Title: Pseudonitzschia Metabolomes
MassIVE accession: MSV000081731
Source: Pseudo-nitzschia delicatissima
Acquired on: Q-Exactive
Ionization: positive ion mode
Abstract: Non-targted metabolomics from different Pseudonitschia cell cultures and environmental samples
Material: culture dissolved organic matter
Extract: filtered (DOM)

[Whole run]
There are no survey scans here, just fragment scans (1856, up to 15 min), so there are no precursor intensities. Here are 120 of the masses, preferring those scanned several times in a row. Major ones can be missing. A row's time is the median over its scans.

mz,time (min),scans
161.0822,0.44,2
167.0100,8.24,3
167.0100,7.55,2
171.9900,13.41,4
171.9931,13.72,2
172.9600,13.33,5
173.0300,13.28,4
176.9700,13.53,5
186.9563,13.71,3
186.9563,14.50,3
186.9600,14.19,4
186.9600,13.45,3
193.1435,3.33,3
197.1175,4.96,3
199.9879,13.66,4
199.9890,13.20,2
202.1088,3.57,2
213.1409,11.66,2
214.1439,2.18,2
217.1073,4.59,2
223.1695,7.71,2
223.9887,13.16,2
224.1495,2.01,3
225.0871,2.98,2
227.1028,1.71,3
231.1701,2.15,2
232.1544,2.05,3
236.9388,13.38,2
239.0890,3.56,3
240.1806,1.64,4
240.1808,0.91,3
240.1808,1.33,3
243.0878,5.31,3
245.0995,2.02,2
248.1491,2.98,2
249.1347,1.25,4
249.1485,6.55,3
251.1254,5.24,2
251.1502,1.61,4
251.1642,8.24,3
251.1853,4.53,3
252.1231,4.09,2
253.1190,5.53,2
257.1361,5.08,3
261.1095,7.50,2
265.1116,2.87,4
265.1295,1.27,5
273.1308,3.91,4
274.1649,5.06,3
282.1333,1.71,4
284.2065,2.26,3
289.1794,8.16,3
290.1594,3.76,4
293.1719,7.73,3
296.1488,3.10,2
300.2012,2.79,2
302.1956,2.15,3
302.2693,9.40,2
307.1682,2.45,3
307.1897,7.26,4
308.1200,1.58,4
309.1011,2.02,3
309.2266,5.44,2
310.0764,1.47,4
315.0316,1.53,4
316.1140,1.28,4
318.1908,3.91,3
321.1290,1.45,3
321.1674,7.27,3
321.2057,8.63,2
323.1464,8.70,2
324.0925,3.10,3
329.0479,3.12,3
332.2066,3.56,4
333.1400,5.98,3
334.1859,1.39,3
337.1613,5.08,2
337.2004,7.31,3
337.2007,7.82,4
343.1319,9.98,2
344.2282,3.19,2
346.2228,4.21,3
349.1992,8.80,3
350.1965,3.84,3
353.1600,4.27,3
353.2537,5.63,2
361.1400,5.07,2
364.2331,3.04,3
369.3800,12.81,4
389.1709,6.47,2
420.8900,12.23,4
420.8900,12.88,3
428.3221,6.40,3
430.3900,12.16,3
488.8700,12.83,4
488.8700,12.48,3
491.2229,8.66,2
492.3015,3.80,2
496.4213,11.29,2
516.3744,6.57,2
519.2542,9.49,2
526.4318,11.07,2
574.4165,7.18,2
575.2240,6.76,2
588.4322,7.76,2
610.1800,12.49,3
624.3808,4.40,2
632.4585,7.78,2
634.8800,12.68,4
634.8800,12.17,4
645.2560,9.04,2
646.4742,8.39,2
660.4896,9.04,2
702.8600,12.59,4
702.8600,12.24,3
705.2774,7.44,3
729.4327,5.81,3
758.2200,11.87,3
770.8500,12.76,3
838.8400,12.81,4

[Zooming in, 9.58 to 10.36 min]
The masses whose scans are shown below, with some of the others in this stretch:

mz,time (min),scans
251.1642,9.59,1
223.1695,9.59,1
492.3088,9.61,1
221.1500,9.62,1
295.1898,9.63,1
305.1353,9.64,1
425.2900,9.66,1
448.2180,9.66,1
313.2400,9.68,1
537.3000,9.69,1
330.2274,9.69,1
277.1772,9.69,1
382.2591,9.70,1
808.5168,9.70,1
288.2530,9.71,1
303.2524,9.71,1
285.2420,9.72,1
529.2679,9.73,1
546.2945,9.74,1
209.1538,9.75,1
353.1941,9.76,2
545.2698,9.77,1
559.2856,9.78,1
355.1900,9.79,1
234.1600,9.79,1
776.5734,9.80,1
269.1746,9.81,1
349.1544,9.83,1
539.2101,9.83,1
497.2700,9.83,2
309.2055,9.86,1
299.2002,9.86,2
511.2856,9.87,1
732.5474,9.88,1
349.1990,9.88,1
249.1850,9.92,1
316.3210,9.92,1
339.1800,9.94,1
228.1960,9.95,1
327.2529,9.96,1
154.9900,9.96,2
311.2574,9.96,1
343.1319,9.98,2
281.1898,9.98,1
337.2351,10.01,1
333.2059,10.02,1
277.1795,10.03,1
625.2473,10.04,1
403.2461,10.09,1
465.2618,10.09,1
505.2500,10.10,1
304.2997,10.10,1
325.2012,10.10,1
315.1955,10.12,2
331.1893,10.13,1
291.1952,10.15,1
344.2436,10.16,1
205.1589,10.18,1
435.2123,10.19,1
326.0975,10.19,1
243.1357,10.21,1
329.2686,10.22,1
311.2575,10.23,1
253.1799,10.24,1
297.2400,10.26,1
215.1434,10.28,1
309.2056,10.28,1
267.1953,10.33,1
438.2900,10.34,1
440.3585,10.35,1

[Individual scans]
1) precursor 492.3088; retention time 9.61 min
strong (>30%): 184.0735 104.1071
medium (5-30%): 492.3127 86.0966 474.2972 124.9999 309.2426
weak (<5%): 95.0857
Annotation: Level 3: LPC 16:2 | C24H46NO7P | [M+H]+.
Peak formulas, by exact mass:
- 86.0966 C5H12N+
- 104.1071 C5H14NO+
- 124.9999 C2H6O4P+
- 184.0735 C5H15NO4P+
- 309.2426 C19H33O3+
- 474.2972 C24H45NO6P+
- 492.3127 C24H47NO7P+ (precursor)

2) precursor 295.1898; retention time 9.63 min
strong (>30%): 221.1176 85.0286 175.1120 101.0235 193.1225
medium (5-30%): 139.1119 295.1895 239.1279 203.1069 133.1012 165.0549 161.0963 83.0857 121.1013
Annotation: Likely formula C17H26O4 ([M+H]+, ion C17H27O4+).
Peak formulas, by exact mass:
- 83.0857 C6H11+
- 85.0286 C4H5O2+
- 101.0235 C4H5O3+
- 121.1013 C9H13+
- 133.1012 C10H13+
- 139.1119 C9H15O+
- 161.0963 C11H13O+
- 165.0549 C9H9O3+
- 175.1120 C12H15O+
- 193.1225 C12H17O2+
- 221.1176 C13H17O3+
- 239.1279 C13H19O4+
- 295.1895 C17H27O4+ (precursor)

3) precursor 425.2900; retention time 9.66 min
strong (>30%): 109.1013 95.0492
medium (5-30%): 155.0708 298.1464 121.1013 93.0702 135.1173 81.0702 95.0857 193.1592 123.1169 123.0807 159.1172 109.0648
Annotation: Likely formula C24H40O6 ([M+H]+, ion C24H41O6+).
Peak formulas, by exact mass:
- 81.0702 C6H9+
- 93.0702 C7H9+
- 95.0492 C6H7O+
- 95.0857 C7H11+
- 109.0648 C7H9O+
- 109.1013 C8H13+
- 121.1013 C9H13+
- 123.0807 C8H11O+
- 123.1169 C9H15+
- 135.1173 C10H15+
- 155.0708 C8H11O3+
- 159.1172 C12H15+
- 193.1592 C13H21O+

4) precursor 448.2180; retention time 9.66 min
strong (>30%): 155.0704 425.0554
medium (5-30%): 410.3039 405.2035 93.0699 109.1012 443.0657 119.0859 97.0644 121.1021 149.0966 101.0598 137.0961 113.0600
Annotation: Ion formula probably C20H34NO10+.
Peak formulas, by exact mass:
- 93.0699 C7H9+
- 97.0644 C6H9O+
- 101.0598 C5H9O2+
- 109.1012 C8H13+
- 113.0600 C6H9O2+
- 119.0859 C9H11+
- 121.1021 C9H13+
- 137.0961 C9H13O+
- 149.0966 C10H13O+
- 155.0704 C8H11O3+

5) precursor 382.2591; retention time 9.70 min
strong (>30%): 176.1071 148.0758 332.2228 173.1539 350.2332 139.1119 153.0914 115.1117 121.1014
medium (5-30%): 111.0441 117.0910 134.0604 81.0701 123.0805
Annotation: Formula candidates: C21H36NO5+, score 0.89. Assuming C21H36NO5+: fragment formulas: 350.2332 C20H32NO4+, 332.2228 C20H30NO3+, 176.1071 C11H14NO+, 173.1539 C10H21O2+, 153.0914 C9H13O2+, 148.0758 C9H10NO+, 139.1119 C9H15O+, 134.0604 C8H8NO+, 123.0805 C8H11O+, 121.1014 C9H13+, 117.0910 C6H13O2+, 115.1117 C7H15O+, 111.0441 C6H7O2+, 81.0701 C6H9+. Neutral losses: CH4O to 350.2332.

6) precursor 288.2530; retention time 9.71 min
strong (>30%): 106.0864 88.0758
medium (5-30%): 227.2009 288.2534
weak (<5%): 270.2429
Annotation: [M+H]+ of C16H33NO3: Lauryl diethanolamide, CCCCCCCCCCCC(=O)N(CCO)CCO, or an isomer much like it.
Possible structures for C16H33NO3 [M+H]+ (probability):
- 0.11 Lauryl diethanolamide, CCCCCCCCCCCC(=O)N(CCO)CCO
- 0.89 other
Peak formulas, by exact mass:
- 88.0758 C4H10NO+
- 106.0864 C4H12NO2+
- 227.2009 C14H27O2+
- 270.2429 C16H32NO2+
- 288.2534 C16H34NO3+ (precursor)

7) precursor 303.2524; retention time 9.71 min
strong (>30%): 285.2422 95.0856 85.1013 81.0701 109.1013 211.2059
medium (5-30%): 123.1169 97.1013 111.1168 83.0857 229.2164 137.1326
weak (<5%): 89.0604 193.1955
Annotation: [M+H]+ of C17H34O4. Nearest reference: MG 14:0; the fit is partial.
Peak formulas, by exact mass:
- 81.0701 C6H9+
- 83.0857 C6H11+
- 85.1013 C6H13+
- 95.0856 C7H11+
- 97.1013 C7H13+
- 109.1013 C8H13+
- 111.1168 C8H15+
- 123.1169 C9H15+
- 137.1326 C10H17+
- 193.1955 C14H25+
- 211.2059 C14H27O+
- 229.2164 C14H29O2+
- 285.2422 C17H33O3+

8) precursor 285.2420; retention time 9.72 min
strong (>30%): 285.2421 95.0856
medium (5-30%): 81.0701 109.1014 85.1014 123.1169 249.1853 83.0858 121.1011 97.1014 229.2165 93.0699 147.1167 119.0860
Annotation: Appears at about the same time as scan 7, and together they fit one molecule, C17H34O4, as [M+H]+ there and [M+H-H2O]+ here. The ion is then C17H33O3+.
Peak formulas, by exact mass:
- 81.0701 C6H9+
- 83.0858 C6H11+
- 85.1014 C6H13+
- 93.0699 C7H9+
- 95.0856 C7H11+
- 97.1014 C7H13+
- 109.1014 C8H13+
- 119.0860 C9H11+
- 121.1011 C9H13+
- 123.1169 C9H15+
- 147.1167 C11H15+
- 229.2165 C14H29O2+
- 285.2421 C17H33O3+ (precursor)

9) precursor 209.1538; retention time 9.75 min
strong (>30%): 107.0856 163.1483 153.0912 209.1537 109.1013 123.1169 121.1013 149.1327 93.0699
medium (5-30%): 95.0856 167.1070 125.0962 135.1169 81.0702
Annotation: Ion formula C13H21O2+; adduct and structure open.
Peak formulas, by exact mass:
- 81.0702 C6H9+
- 93.0699 C7H9+
- 95.0856 C7H11+
- 107.0856 C8H11+
- 109.1013 C8H13+
- 121.1013 C9H13+
- 123.1169 C9H15+
- 125.0962 C8H13O+
- 135.1169 C10H15+
- 149.1327 C11H17+
- 153.0912 C9H13O2+
- 163.1483 C12H19+
- 167.1070 C10H15O2+
- 209.1537 C13H21O2+ (precursor)

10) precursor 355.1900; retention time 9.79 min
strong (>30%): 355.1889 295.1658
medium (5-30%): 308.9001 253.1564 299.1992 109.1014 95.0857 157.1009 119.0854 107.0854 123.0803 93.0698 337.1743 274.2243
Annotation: Ion formula probably C22H27O4+.
Peak formulas, by exact mass:
- 93.0698 C7H9+
- 95.0857 C7H11+
- 107.0854 C8H11+
- 109.1014 C8H13+
- 119.0854 C9H11+
- 123.0803 C8H11O+
- 157.1009 C12H13+
- 355.1889 C22H27O4+ (precursor)

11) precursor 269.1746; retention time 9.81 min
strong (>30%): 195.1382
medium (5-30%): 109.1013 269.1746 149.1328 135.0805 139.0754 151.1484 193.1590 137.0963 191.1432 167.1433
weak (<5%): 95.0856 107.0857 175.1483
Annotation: Likely formula C15H24O4 ([M+H]+, ion C15H25O4+).
Peak formulas, by exact mass:
- 95.0856 C7H11+
- 107.0857 C8H11+
- 109.1013 C8H13+
- 135.0805 C9H11O+
- 137.0963 C9H13O+
- 139.0754 C8H11O2+
- 149.1328 C11H17+
- 151.1484 C11H19+
- 167.1433 C11H19O+
- 175.1483 C13H19+
- 191.1432 C13H19O+
- 193.1590 C13H21O+
- 195.1382 C12H19O2+
- 269.1746 C15H25O4+ (precursor)

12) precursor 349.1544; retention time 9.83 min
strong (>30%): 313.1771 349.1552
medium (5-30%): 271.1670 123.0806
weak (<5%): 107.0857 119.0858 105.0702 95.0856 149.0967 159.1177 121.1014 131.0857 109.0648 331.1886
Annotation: Likely formula C18H27ClO3 ([M+Na]+, ion C18H27ClNaO3+).
Possible structures for C18H27ClO3 [M+Na]+ (probability):
- 0.32 CCC1OC2C(Cl)CC1C2C=CCC=CCCCCC(=O)O
- 0.06 egregiachloride A, CCC(Cl)C1CC2OC2C1C=CCC=CCCCCC(=O)O
- 0.62 other
Peak formulas, by exact mass:
- 95.0856 C7H11+
- 105.0702 C8H9+
- 107.0857 C8H11+
- 119.0858 C9H11+
- 123.0806 C8H11O+
- 149.0967 C10H13O+
- 271.1670 C16H24NaO2+
- 313.1771 C18H26NaO3+
- 349.1552 C18H27ClNaO3+ (precursor)

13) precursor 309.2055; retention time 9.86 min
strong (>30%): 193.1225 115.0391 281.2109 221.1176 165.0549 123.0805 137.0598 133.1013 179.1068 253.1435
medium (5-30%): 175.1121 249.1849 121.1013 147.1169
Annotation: Ion formula C18H29O4+; adduct and structure open.
Peak formulas, by exact mass:
- 115.0391 C5H7O3+
- 121.1013 C9H13+
- 123.0805 C8H11O+
- 133.1013 C10H13+
- 137.0598 C8H9O2+
- 147.1169 C11H15+
- 165.0549 C9H9O3+
- 175.1121 C12H15O+
- 179.1068 C11H15O2+
- 193.1225 C12H17O2+
- 221.1176 C13H17O3+
- 249.1849 C16H25O2+
- 253.1435 C14H21O4+
- 281.2109 C17H29O3+

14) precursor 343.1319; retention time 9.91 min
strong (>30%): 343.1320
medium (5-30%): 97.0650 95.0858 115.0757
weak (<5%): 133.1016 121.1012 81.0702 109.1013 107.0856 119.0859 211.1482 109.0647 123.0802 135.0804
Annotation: Formula candidates: C23H19O3+, score 0.15; C15H23N2O5S+, score 0.13. Small ions: 133.1016 C10H13+, 121.1012 C9H13+, 119.0859 C9H11+, 115.0757 C6H11O2+, 109.1013 C8H13+, 107.0856 C8H11+, 97.0650 C6H9O+, 95.0858 C7H11+, 81.0702 C6H9+.

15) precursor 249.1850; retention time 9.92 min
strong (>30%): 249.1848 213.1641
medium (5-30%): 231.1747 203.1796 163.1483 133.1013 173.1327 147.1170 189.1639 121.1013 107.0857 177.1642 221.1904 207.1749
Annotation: Ion formula C16H25O2+; adduct and structure open.
Peak formulas, by exact mass:
- 107.0857 C8H11+
- 121.1013 C9H13+
- 133.1013 C10H13+
- 147.1170 C11H15+
- 163.1483 C12H19+
- 173.1327 C13H17+
- 177.1642 C13H21+
- 189.1639 C14H21+
- 203.1796 C15H23+
- 207.1749 C14H23O+
- 213.1641 C16H21+
- 221.1904 C15H25O+
- 231.1747 C16H23O+
- 249.1848 C16H25O2+ (precursor)

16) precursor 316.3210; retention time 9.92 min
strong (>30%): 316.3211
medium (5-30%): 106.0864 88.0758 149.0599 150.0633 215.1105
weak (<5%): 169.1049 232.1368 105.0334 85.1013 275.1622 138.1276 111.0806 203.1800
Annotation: Ion formula C19H42NO2+; adduct and structure open.
Peak formulas, by exact mass:
- 85.1013 C6H13+
- 111.0806 C7H11O+
- 316.3211 C19H42NO2+ (precursor)

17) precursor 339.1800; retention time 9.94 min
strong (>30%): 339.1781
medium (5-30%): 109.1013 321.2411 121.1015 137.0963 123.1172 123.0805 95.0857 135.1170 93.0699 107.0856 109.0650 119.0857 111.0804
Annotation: Small ions: 137.0963 C9H13O+, 135.1170 C10H15+, 123.1172 C9H15+, 123.0805 C8H11O+, 121.1015 C9H13+, 119.0857 C9H11+, 109.1013 C8H13+, 109.0650 C7H9O+, 107.0856 C8H11+, 95.0857 C7H11+, 93.0699 C7H9+.

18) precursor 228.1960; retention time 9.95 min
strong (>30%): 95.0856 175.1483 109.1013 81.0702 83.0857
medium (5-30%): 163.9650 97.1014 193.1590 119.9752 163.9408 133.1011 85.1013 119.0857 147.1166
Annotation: Ion formula C13H26NO2+; adduct and structure open. Class: Fatty Acyls.
Peak formulas, by exact mass:
- 81.0702 C6H9+
- 83.0857 C6H11+
- 85.1013 C6H13+
- 95.0856 C7H11+
- 97.1014 C7H13+
- 109.1013 C8H13+
- 119.0857 C9H11+
- 133.1011 C10H13+
- 147.1166 C11H15+
- 175.1483 C13H19+
- 193.1590 C13H21O+

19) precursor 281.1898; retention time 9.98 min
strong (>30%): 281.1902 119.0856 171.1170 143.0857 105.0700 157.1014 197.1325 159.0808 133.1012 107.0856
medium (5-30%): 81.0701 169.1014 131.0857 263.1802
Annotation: Ion formula C20H25O+; adduct and structure open.
Peak formulas, by exact mass:
- 81.0701 C6H9+
- 105.0700 C8H9+
- 107.0856 C8H11+
- 119.0856 C9H11+
- 131.0857 C10H11+
- 133.1012 C10H13+
- 143.0857 C11H11+
- 157.1014 C12H13+
- 159.0808 C11H11O+
- 169.1014 C13H13+
- 171.1170 C13H15+
- 197.1325 C15H17+
- 263.1802 C20H23+
- 281.1902 C20H25O+ (precursor)

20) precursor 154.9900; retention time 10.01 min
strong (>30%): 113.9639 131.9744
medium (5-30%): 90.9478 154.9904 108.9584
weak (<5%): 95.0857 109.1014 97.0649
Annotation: Likely iron adduct ion: FeC4H7N2O+.

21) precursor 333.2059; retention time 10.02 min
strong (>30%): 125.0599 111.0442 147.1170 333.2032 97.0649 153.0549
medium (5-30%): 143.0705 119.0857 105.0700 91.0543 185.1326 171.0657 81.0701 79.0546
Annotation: Likely formula C20H28O4 ([M+H]+, ion C20H29O4+).
Peak formulas, by exact mass:
- 79.0546 C6H7+
- 81.0701 C6H9+
- 91.0543 C7H7+
- 97.0649 C6H9O+
- 105.0700 C8H9+
- 111.0442 C6H7O2+
- 119.0857 C9H11+
- 125.0599 C7H9O2+
- 143.0705 C7H11O3+
- 147.1170 C11H15+
- 153.0549 C8H9O3+
- 171.0657 C8H11O4+
- 185.1326 C14H17+
- 333.2032 C20H29O4+ (precursor)

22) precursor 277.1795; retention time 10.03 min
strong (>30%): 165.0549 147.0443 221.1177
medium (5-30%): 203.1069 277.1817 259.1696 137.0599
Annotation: Ion formula C17H25O3+; adduct and structure open. Class: Cinnamic acids and derivatives.
Peak formulas, by exact mass:
- 137.0599 C8H9O2+
- 147.0443 C9H7O2+
- 165.0549 C9H9O3+
- 203.1069 C13H15O2+
- 221.1177 C13H17O3+
- 259.1696 C17H23O2+
- 277.1817 C17H25O3+ (precursor)

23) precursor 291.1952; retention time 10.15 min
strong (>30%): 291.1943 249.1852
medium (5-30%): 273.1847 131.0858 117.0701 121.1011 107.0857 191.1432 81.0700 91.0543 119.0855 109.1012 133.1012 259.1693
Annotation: Ion formula C18H27O3+; adduct and structure open.
Peak formulas, by exact mass:
- 81.0700 C6H9+
- 91.0543 C7H7+
- 107.0857 C8H11+
- 109.1012 C8H13+
- 117.0701 C9H9+
- 119.0855 C9H11+
- 121.1011 C9H13+
- 131.0858 C10H11+
- 133.1012 C10H13+
- 191.1432 C13H19O+
- 249.1852 C16H25O2+
- 259.1693 C17H23O2+
- 273.1847 C18H25O2+
- 291.1943 C18H27O3+ (precursor)

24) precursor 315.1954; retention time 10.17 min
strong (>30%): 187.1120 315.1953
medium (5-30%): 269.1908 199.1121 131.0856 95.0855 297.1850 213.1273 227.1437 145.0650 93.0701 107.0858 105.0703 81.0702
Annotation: Formula C20H26O3, ion [M+H]+. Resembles 1,4a-dimethyl-9-oxo-7-propan-2-yl-3,4,10,10a-tetrahydro-2H-phenanthrene-1-carboxylic acid (CC(C)c1ccc2c(c1)C(=O)CC1C(C)(C(=O)O)CCCC21C) but not peak for peak; possibly an isomer.
Peak formulas, by exact mass:
- 81.0702 C6H9+
- 107.0858 C8H11+
- 131.0856 C10H11+
- 145.0650 C10H9O+
- 187.1120 C13H15O+
- 199.1121 C14H15O+
- 213.1273 C15H17O+
- 227.1437 C16H19O+
- 269.1908 C19H25O+
- 315.1953 C20H27O3+ (precursor)

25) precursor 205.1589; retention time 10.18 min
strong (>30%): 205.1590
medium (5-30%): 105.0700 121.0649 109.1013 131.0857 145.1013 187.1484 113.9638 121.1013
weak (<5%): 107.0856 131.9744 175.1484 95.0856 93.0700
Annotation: Ion formula C14H21O+; adduct and structure open.
Peak formulas, by exact mass:
- 93.0700 C7H9+
- 95.0856 C7H11+
- 105.0700 C8H9+
- 107.0856 C8H11+
- 109.1013 C8H13+
- 121.0649 C8H9O+
- 121.1013 C9H13+
- 131.0857 C10H11+
- 145.1013 C11H13+
- 175.1484 C13H19+
- 187.1484 C14H19+
- 205.1590 C14H21O+ (precursor)

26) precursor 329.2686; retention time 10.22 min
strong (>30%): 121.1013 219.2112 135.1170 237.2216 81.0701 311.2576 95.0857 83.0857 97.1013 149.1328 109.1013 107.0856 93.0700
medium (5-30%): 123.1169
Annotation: Likely formula C19H36O4 ([M+H]+, ion C19H37O4+).
Peak formulas, by exact mass:
- 81.0701 C6H9+
- 83.0857 C6H11+
- 93.0700 C7H9+
- 95.0857 C7H11+
- 97.1013 C7H13+
- 107.0856 C8H11+
- 109.1013 C8H13+
- 121.1013 C9H13+
- 123.1169 C9H15+
- 135.1170 C10H15+
- 149.1328 C11H17+
- 219.2112 C16H27+
- 237.2216 C16H29O+
- 311.2576 C19H35O3+

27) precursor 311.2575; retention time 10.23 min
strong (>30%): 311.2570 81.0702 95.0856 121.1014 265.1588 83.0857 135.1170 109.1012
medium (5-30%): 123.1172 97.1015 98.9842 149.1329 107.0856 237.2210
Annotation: Elutes with scan 26, and the two masses fit one molecule, C19H36O4, as [M+H]+ there and [M+H-H2O]+ here. That would make the ion C19H35O3+.
Peak formulas, by exact mass:
- 81.0702 C6H9+
- 83.0857 C6H11+
- 95.0856 C7H11+
- 97.1015 C7H13+
- 107.0856 C8H11+
- 109.1012 C8H13+
- 121.1014 C9H13+
- 123.1172 C9H15+
- 135.1170 C10H15+
- 149.1329 C11H17+
- 237.2210 C16H29O+
- 311.2570 C19H35O3+ (precursor)

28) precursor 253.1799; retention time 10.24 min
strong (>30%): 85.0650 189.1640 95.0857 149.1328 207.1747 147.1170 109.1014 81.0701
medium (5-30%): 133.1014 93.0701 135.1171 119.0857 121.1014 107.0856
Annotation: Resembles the [M+H-H2O]+ spectrum of FA 13:1;O2 (m/z 227.1642); the precursor differs by +C2H2. 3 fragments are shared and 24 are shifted. Ion formula C15H25O3+. Treat the relationship as a lead only.
Peak formulas, by exact mass:
- 81.0701 C6H9+
- 85.0650 C5H9O+
- 93.0701 C7H9+
- 95.0857 C7H11+
- 107.0856 C8H11+
- 109.1014 C8H13+
- 119.0857 C9H11+
- 121.1014 C9H13+
- 133.1014 C10H13+
- 135.1171 C10H15+
- 147.1170 C11H15+
- 149.1328 C11H17+
- 189.1640 C14H21+
- 207.1747 C14H23O+

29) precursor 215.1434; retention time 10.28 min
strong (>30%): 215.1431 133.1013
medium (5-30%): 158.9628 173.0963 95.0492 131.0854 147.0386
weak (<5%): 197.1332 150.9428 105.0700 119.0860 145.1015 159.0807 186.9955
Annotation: Ion formula C15H19O+; adduct and structure open.
Peak formulas, by exact mass:
- 95.0492 C6H7O+
- 105.0700 C8H9+
- 119.0860 C9H11+
- 131.0854 C10H11+
- 133.1013 C10H13+
- 145.1015 C11H13+
- 159.0807 C11H11O+
- 173.0963 C12H13O+
- 197.1332 C15H17+
- 215.1431 C15H19O+ (precursor)

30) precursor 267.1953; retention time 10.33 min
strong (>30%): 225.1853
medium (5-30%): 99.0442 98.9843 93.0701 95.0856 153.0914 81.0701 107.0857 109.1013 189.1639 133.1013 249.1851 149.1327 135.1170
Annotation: Ion formula probably C16H27O3+.
Peak formulas, by exact mass:
- 81.0701 C6H9+
- 93.0701 C7H9+
- 95.0856 C7H11+
- 99.0442 C5H7O2+
- 107.0857 C8H11+
- 109.1013 C8H13+
- 133.1013 C10H13+
- 135.1170 C10H15+
- 149.1327 C11H17+
- 153.0914 C9H13O2+
- 189.1639 C14H21+
- 225.1853 C14H25O2+
- 249.1851 C16H25O2+

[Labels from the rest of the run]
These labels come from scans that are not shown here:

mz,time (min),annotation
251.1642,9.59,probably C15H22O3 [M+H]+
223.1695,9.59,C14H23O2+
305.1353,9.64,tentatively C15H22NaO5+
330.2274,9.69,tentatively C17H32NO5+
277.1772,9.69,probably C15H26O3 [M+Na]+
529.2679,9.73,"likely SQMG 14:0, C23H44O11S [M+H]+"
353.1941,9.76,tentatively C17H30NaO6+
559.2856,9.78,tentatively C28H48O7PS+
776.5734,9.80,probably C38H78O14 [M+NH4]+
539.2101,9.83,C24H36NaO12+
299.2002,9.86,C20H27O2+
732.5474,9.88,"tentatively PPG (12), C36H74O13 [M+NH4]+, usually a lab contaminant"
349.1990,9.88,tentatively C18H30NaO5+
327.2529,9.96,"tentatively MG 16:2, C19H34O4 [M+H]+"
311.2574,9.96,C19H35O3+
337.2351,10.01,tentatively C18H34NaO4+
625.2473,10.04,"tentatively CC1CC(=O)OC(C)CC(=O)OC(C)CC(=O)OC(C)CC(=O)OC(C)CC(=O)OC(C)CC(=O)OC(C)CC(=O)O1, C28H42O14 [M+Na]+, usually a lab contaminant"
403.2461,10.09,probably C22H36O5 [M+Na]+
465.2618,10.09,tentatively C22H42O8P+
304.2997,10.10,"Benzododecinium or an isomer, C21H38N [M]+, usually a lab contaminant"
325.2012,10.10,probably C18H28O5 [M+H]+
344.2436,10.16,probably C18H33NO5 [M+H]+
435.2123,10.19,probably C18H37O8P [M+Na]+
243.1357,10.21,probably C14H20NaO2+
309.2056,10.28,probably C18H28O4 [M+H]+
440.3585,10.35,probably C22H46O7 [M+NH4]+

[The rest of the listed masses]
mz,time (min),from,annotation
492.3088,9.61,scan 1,"LPC 16:2, C24H46NO7P [M+H]+"
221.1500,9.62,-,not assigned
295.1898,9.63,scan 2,probably C17H26O4 [M+H]+
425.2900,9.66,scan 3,probably C24H40O6 [M+H]+
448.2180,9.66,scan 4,tentatively C20H34NO10+
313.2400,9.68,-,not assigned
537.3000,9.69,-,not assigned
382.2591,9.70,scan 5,not assigned
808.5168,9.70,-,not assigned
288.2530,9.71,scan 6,"Lauryl diethanolamide or an isomer, C16H33NO3 [M+H]+, usually a lab contaminant"
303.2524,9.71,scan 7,"tentatively MG 14:0 or an isomer, C17H34O4 [M+H]+"
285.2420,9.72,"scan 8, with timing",probably [M+H-H2O]+ of the molecule that gives 303.2524 (tentatively MG 14:0 or an isomer)
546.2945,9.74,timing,probably [M+NH4]+ of the molecule that gives 529.2679 (likely SQMG 14:0)
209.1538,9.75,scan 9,C13H21O2+
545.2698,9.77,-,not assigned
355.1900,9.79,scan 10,tentatively C22H27O4+
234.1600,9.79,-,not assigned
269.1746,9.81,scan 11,probably C15H24O4 [M+H]+
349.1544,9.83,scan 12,probably C18H27ClO3 [M+Na]+
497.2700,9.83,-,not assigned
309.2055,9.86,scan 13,C18H29O4+
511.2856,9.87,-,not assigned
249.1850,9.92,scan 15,C16H25O2+
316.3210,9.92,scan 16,C19H42NO2+
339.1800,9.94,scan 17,not assigned
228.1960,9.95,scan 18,C13H26NO2+
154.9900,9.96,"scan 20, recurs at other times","probably an iron adduct ion (perhaps background, or a peak's tail)"
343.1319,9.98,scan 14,not assigned
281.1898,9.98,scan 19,C20H25O+
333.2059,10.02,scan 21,probably C20H28O4 [M+H]+
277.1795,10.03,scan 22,C17H25O3+
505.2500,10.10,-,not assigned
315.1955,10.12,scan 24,"tentatively 1,4a-dimethyl-9-oxo-7-propan-2-yl-3,4,10,10a-tetrahydro-2H-phenanthrene-1-carboxylic acid or an isomer, C20H26O3 [M+H]+"
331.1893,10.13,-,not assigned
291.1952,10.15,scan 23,C18H27O3+
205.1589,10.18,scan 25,C14H21O+
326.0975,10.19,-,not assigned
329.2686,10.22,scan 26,probably C19H36O4 [M+H]+
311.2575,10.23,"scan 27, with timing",probably [M+H-H2O]+ of the molecule that gives 329.2686 (C19H36O4)
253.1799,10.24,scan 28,C15H25O3+
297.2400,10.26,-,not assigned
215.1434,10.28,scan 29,C15H19O+
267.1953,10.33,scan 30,tentatively C16H27O3+
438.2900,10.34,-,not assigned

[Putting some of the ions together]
- At 9.71 min, 2 masses probably come from one molecule, tentatively MG 14:0 or an isomer (C17H34O4): 303.2524 [M+H]+ and 285.2420 [M+H-H2O]+.
- At 9.73 min, 2 masses probably come from one molecule, likely SQMG 14:0 (C23H44O11S): 529.2679 [M+H]+ and 546.2945 [M+NH4]+.
- At 10.22 min, 2 masses probably come from one molecule, C19H36O4: 329.2686 [M+H]+ and 311.2575 [M+H-H2O]+.